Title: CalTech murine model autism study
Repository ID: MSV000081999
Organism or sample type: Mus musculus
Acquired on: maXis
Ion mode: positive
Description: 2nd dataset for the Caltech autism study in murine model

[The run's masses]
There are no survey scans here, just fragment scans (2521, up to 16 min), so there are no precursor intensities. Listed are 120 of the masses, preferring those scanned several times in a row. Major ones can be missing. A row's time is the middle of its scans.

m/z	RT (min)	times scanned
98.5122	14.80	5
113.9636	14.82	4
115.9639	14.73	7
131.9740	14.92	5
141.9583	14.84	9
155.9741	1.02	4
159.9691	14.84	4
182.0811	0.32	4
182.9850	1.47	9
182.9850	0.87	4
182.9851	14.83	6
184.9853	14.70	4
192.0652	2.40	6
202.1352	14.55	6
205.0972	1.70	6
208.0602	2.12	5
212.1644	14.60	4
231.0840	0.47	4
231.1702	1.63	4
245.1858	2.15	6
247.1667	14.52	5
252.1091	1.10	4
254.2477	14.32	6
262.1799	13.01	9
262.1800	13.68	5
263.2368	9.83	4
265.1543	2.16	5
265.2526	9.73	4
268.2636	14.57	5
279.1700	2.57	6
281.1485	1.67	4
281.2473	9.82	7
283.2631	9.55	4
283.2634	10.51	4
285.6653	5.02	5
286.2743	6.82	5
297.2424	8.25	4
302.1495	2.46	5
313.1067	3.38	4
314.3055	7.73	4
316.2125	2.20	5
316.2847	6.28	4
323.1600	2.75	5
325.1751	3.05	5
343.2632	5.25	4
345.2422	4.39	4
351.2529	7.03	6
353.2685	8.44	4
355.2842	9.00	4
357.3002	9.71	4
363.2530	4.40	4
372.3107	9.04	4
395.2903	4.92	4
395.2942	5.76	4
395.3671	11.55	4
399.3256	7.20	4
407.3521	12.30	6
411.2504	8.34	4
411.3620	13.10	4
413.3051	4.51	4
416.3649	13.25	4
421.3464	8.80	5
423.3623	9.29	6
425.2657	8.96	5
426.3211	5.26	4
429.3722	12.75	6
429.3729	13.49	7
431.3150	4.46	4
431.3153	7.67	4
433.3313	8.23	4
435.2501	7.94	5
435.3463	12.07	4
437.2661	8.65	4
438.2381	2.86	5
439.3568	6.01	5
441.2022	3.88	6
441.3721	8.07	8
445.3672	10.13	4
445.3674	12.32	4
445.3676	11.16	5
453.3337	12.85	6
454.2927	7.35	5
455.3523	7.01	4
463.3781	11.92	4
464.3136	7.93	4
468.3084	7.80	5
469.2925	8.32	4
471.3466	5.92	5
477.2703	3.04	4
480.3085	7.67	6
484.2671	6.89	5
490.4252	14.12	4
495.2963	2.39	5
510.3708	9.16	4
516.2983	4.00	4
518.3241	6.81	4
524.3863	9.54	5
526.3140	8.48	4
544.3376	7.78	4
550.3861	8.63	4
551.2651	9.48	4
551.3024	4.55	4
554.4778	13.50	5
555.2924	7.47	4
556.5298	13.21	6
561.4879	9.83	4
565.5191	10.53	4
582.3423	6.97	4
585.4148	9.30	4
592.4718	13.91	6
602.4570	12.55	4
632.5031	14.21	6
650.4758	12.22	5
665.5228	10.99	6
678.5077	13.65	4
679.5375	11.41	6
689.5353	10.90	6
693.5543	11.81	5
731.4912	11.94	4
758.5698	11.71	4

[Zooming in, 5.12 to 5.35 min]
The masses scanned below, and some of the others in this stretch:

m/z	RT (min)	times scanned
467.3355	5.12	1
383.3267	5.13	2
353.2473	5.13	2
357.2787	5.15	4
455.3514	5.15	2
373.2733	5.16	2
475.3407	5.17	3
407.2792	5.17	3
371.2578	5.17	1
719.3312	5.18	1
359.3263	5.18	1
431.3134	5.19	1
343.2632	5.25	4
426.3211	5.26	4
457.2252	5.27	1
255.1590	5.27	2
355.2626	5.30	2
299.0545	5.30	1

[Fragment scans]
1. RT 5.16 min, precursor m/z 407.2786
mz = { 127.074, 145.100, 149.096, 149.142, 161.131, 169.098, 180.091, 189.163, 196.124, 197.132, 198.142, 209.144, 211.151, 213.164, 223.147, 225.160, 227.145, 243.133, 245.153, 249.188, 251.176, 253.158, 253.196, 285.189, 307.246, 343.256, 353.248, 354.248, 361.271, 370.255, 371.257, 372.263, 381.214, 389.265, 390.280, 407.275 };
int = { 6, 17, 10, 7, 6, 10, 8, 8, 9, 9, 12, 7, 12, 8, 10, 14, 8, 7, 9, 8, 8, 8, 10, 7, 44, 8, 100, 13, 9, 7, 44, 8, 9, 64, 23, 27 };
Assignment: The ion is C24H39O5+. Confidence 1.00. Class: Steroids and steroid derivatives.
Possible structures for C24H38O5 [M+H]+ (probability):
3-alpha-7-beta-12-keto, CC(CCC(=O)O)C1CCC2C3C(O)CC4CC(O)CCC4(C)C3CC(=O)C12C 0.10
CC1CCC(=O)OC2CC3C4C(O)CC5CC(O)CCC5(C)C4CC(O)C3(C)C12 0.04
CC1CC(=O)C(C)(CCC(=O)O)C2CCC3(C)C(C(C)CCC(=O)O)CCC3C12 0.04
7-Ketodeoxycholic acid, CC(CCC(=O)O)C1CCC2C3C(=O)CC4CC(O)CCC4(C)C3CC(O)C12C 0.03
other 0.79
Fragment ions:
m/z 407.275 precursor
m/z 371.257 C24H35O3+ loss of 2 H2O
m/z 353.248 C24H33O2+ loss of 3 H2O
m/z 307.246 C16H35O5+
m/z 245.153 C16H21O2+
m/z 213.164 C16H21+
m/z 197.132 C15H17+
m/z 189.163 C14H21+
m/z 149.096 C10H13O+

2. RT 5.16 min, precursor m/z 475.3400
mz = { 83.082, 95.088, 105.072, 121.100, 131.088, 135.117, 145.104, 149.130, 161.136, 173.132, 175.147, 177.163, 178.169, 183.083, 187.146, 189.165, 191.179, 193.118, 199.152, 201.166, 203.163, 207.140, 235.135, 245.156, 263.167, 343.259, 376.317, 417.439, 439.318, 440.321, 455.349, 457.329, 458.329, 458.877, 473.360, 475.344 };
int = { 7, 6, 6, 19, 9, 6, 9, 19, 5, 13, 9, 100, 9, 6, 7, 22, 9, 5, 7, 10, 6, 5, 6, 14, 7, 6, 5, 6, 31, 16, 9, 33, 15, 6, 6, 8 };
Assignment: Best ion formula, uncertain: C29H47O5+. A better scan would help confirm this. Confidence 0.81.
Fragment ions:
m/z 475.344 precursor
m/z 457.329 C29H45O4+ loss of H2O
m/z 439.318 C29H43O3+ loss of 2 H2O
m/z 191.179 C14H23+
m/z 177.163 C13H21+
m/z 173.132 C13H17+
m/z 135.117 C10H15+
m/z 121.100 C9H13+

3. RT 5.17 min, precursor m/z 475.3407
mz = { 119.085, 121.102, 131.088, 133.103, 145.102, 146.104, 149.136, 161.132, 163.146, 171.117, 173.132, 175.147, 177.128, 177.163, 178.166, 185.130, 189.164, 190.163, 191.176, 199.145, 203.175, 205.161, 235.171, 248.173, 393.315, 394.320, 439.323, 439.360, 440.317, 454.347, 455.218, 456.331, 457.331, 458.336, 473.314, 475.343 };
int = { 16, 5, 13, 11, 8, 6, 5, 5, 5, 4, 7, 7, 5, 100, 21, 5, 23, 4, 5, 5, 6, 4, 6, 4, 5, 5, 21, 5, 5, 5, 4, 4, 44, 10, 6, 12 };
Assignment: Best ion formula, uncertain: C29H47O5+. A better scan would help confirm this. Confidence 0.81.
Fragment ions:
m/z 475.343 precursor
m/z 457.331 C29H45O4+ loss of H2O
m/z 393.315 C28H41O+
m/z 189.164 C14H21+
m/z 177.163 C13H21+
m/z 177.128 C12H17O+
m/z 175.147 C13H19+
m/z 173.132 C13H17+
m/z 171.117 C13H15+
m/z 161.132 C12H17+
m/z 119.085 C9H11+

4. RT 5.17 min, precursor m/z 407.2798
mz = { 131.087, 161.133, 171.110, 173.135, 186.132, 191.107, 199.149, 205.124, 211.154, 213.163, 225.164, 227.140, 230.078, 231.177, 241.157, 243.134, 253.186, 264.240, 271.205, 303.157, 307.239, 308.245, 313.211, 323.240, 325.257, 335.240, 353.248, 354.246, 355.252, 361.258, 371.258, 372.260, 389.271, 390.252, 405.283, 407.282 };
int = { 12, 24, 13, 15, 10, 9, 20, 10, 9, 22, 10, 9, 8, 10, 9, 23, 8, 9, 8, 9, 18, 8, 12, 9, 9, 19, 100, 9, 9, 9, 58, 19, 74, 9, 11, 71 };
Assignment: Precursor loses 2 H2O to 371.258, 3 H2O to 353.248.

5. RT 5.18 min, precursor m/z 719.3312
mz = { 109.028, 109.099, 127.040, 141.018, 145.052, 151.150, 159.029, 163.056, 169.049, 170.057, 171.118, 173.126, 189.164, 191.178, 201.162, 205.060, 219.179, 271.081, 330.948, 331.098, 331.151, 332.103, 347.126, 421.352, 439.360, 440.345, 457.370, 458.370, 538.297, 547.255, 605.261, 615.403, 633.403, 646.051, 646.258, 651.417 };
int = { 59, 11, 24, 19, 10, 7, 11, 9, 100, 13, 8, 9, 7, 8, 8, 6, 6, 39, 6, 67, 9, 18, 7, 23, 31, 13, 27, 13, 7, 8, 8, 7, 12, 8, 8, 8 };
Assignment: Low-mass fragments fit 159.029 C6H7O5+, 141.018 C6H5O4+.

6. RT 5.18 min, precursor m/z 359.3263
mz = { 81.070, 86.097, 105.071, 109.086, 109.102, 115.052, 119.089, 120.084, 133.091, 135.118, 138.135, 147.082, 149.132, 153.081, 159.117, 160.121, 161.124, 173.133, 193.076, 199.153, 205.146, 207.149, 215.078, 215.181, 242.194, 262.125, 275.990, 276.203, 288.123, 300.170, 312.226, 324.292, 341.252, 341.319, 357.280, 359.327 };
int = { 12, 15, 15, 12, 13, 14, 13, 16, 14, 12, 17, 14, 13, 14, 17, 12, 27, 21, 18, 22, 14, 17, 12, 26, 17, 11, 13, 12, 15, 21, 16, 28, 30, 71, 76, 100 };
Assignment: Low-mass fragments fit 159.117 C12H15+, 86.097 C5H12N+, 81.070 C6H9+. Often a marker: 86.097 (leucine or isoleucine immonium); isomers are possible.

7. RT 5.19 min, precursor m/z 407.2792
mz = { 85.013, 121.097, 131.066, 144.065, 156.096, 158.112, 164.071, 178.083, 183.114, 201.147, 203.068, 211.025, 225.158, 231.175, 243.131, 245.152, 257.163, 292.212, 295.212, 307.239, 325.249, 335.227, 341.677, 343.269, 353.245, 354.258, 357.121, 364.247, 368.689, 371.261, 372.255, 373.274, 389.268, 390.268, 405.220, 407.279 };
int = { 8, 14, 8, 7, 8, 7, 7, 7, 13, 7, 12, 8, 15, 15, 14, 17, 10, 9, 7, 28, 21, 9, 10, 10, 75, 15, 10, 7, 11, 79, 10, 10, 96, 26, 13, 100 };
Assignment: C24H39O5+; most likely C24H38O5 as [M+H]+. No structure assigned.

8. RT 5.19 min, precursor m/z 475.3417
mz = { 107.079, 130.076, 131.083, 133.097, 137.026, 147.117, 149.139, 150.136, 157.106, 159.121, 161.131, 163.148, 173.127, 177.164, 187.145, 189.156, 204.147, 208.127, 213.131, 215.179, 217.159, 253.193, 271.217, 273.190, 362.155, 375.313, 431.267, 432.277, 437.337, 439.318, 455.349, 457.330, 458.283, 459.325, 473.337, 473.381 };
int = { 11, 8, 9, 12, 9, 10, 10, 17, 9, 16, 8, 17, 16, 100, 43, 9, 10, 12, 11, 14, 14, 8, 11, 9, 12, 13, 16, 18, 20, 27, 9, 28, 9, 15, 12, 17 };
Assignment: The ion is C29H47O5+. Much of the strong signal is not assigned to this ion.

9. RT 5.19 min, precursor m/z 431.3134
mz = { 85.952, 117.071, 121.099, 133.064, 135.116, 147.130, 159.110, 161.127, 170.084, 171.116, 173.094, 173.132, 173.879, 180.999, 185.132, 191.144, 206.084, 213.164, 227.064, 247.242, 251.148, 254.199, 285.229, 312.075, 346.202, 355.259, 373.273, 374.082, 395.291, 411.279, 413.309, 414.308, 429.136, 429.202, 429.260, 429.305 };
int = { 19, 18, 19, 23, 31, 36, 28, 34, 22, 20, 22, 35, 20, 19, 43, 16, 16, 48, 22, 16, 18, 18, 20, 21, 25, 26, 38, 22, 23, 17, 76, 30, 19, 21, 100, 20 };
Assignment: Best ion formula, uncertain: C27H43O4+. A better scan would help confirm this.

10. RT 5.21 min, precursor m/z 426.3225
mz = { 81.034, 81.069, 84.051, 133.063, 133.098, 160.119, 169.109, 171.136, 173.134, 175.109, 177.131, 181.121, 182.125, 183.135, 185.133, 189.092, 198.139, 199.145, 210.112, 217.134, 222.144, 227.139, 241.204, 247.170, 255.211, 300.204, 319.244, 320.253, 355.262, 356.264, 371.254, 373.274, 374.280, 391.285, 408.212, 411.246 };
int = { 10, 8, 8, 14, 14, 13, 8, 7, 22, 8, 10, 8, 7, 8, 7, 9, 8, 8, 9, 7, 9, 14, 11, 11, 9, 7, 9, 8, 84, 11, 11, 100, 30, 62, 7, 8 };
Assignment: Best ion formula, uncertain: C24H44NO5+. Confidence 0.90. Class: Steroids and steroid derivatives.
Possible structures for C24H40O5 [M+NH4]+ (probability):
cholic acid, CC(CCC(=O)O)C1CCC2C3C(O)CC4CC(O)CCC4(C)C3CC(O)C12C 0.22
1,3,12-Trihydroxycholan-24-oic acid, CC(CCC(=O)O)C1CCC2C3CCC4CC(O)CC(O)C4(C)C3CC(O)C12C 0.07
1beta,3alpha,7alpha-Trihydroxy-5beta-cholan-24-oic Acid, CC(CCC(=O)O)C1CCC2C3C(O)CC4CC(O)CC(O)C4(C)C3CCC12C 0.03
other 0.68
Fragment ions:
m/z 391.285 C24H39O4+ loss of H2O + NH3
m/z 373.274 C24H37O3+ loss of 2 H2O + NH3
m/z 355.262 C24H35O2+
m/z 210.112 C11H16NO3+
m/z 189.092 C12H13O2+
m/z 81.069 C6H9+
m/z 81.034 C5H5O+

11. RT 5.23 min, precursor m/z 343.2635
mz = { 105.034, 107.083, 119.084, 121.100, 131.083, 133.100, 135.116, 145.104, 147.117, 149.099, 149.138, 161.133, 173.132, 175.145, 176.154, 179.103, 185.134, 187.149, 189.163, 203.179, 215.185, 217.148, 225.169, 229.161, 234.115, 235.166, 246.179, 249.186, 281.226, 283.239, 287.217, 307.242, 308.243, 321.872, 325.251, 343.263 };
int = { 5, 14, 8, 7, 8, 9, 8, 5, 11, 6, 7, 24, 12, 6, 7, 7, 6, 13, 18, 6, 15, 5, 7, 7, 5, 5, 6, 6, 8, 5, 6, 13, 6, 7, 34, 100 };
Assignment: The ion is C23H35O2+.

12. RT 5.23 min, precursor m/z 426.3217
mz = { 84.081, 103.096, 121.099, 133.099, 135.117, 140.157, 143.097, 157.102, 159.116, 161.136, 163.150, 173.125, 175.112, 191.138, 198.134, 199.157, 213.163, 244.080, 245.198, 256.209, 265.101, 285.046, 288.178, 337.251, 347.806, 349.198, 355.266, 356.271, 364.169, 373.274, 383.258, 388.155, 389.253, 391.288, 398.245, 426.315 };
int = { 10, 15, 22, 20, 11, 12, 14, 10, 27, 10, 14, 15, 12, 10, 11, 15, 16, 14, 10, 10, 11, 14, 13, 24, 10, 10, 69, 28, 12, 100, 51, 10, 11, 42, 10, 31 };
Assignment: [M+NH4]+ of C24H40O5; best candidate, uncertain: Muricholic acid, CC(CCC(=O)O)C1CCC2C3C(O)C(O)C4CC(O)CCC4(C)C3CCC12C.

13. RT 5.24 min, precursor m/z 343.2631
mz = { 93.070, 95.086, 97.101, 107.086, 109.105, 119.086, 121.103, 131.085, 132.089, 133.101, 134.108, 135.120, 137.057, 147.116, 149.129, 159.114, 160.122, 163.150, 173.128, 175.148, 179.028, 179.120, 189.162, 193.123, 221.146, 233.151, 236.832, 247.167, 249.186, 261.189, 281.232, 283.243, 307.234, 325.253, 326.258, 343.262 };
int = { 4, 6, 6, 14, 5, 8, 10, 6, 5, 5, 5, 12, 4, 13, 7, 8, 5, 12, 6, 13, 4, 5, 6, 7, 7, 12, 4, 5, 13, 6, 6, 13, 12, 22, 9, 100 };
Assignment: The ion is C23H35O2+.

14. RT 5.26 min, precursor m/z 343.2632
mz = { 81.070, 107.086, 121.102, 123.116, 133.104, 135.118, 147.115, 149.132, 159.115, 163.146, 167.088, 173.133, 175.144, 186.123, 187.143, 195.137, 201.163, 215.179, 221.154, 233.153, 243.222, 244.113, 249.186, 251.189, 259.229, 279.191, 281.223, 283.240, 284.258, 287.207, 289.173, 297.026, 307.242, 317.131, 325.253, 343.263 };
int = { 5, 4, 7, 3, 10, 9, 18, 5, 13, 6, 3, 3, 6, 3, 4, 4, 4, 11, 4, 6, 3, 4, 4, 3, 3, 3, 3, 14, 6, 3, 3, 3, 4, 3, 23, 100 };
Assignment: The ion is C23H35O2+.

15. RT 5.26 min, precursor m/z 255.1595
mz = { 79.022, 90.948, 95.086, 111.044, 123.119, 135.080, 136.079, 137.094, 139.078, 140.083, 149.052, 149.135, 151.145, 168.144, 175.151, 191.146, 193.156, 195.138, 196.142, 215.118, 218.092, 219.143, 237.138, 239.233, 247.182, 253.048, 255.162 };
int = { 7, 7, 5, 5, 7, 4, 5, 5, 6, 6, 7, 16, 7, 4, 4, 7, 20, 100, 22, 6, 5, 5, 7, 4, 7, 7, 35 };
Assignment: Best ion formula, uncertain: C14H23O4+. A better scan would help confirm this. Confidence 0.79.
Fragment ions:
m/z 195.138 C12H19O2+ loss of C2H4O2
m/z 135.080 C9H11O+
m/z 111.044 C6H7O2+
m/z 95.086 C7H11+

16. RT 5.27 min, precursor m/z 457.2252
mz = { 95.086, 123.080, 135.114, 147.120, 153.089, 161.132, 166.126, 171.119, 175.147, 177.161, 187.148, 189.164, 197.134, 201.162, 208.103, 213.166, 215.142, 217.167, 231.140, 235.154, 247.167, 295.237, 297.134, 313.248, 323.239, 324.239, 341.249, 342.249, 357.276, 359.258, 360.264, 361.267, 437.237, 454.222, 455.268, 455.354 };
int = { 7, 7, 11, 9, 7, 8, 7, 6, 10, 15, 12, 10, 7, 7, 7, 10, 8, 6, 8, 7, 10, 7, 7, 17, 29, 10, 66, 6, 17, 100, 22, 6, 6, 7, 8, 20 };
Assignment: Best ion formula, uncertain: C23H37O7S+.

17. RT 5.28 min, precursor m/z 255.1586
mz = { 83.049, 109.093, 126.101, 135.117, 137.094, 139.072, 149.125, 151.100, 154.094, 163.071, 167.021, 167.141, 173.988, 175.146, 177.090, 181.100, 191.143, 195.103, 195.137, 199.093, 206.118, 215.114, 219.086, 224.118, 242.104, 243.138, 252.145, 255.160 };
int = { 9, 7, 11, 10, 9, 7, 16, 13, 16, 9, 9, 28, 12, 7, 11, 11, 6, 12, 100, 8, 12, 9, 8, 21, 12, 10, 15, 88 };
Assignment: Precursor loses C2H4O2 to 195.137. Low-mass fragments fit 83.049 C5H7O+.

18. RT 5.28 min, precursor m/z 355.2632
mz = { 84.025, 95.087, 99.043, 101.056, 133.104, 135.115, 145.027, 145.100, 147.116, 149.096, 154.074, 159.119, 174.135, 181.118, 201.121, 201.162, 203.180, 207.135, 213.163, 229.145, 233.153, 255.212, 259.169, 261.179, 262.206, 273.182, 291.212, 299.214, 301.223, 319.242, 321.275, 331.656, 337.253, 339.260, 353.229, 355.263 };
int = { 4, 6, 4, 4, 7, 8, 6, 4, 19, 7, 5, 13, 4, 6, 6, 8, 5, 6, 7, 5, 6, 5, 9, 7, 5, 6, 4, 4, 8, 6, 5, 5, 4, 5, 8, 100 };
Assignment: The ion is C24H35O2+. Possibly formed in the source.

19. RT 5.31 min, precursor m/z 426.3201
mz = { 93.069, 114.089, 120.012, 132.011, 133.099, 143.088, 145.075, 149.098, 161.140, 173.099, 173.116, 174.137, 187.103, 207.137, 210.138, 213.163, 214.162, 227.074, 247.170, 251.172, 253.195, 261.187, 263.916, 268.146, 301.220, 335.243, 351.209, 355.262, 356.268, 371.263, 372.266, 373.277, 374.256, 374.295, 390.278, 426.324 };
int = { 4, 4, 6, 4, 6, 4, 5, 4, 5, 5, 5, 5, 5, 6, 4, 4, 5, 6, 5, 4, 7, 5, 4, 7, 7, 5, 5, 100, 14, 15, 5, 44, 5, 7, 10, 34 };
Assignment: Tentatively cholic acid, CC(CCC(=O)O)C1CCC2C3C(O)CC4CC(O)CCC4(C)C3CC(O)C12C or a related isomer (C24H40O5, [M+NH4]+). Confidence 0.69. Class: Steroids and steroid derivatives.
Possible structures for C24H40O5 [M+NH4]+ (probability):
cholic acid, CC(CCC(=O)O)C1CCC2C3C(O)CC4CC(O)CCC4(C)C3CC(O)C12C 0.07
1,3,12-Trihydroxycholan-24-oic acid, CC(CCC(=O)O)C1CCC2C3CCC4CC(O)CC(O)C4(C)C3CC(O)C12C 0.03
other 0.90
Fragment ions:
m/z 426.324 precursor
m/z 355.262 C24H35O2+
m/z 213.163 C16H21+
m/z 207.137 C13H19O2+
m/z 173.116 C9H17O3+
m/z 93.069 C7H9+

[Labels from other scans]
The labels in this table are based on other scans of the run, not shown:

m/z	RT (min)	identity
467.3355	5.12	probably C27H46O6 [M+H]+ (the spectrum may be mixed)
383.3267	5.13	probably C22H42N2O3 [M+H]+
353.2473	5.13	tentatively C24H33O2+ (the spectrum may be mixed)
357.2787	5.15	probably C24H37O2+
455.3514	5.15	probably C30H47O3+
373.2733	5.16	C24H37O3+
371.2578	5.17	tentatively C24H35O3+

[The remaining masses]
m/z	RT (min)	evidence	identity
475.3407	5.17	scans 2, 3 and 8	tentatively C29H47O5+
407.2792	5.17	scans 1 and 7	probably C24H38O5 [M+H]+
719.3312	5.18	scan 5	unknown
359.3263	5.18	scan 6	unknown
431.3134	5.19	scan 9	tentatively C27H43O4+
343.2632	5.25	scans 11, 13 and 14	probably C23H35O2+
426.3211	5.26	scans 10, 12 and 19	tentatively Muricholic acid, C24H40O5 [M+NH4]+
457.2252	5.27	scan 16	tentatively C23H37O7S+
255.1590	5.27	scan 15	tentatively C14H23O4+
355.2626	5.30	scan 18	probably C24H35O2+
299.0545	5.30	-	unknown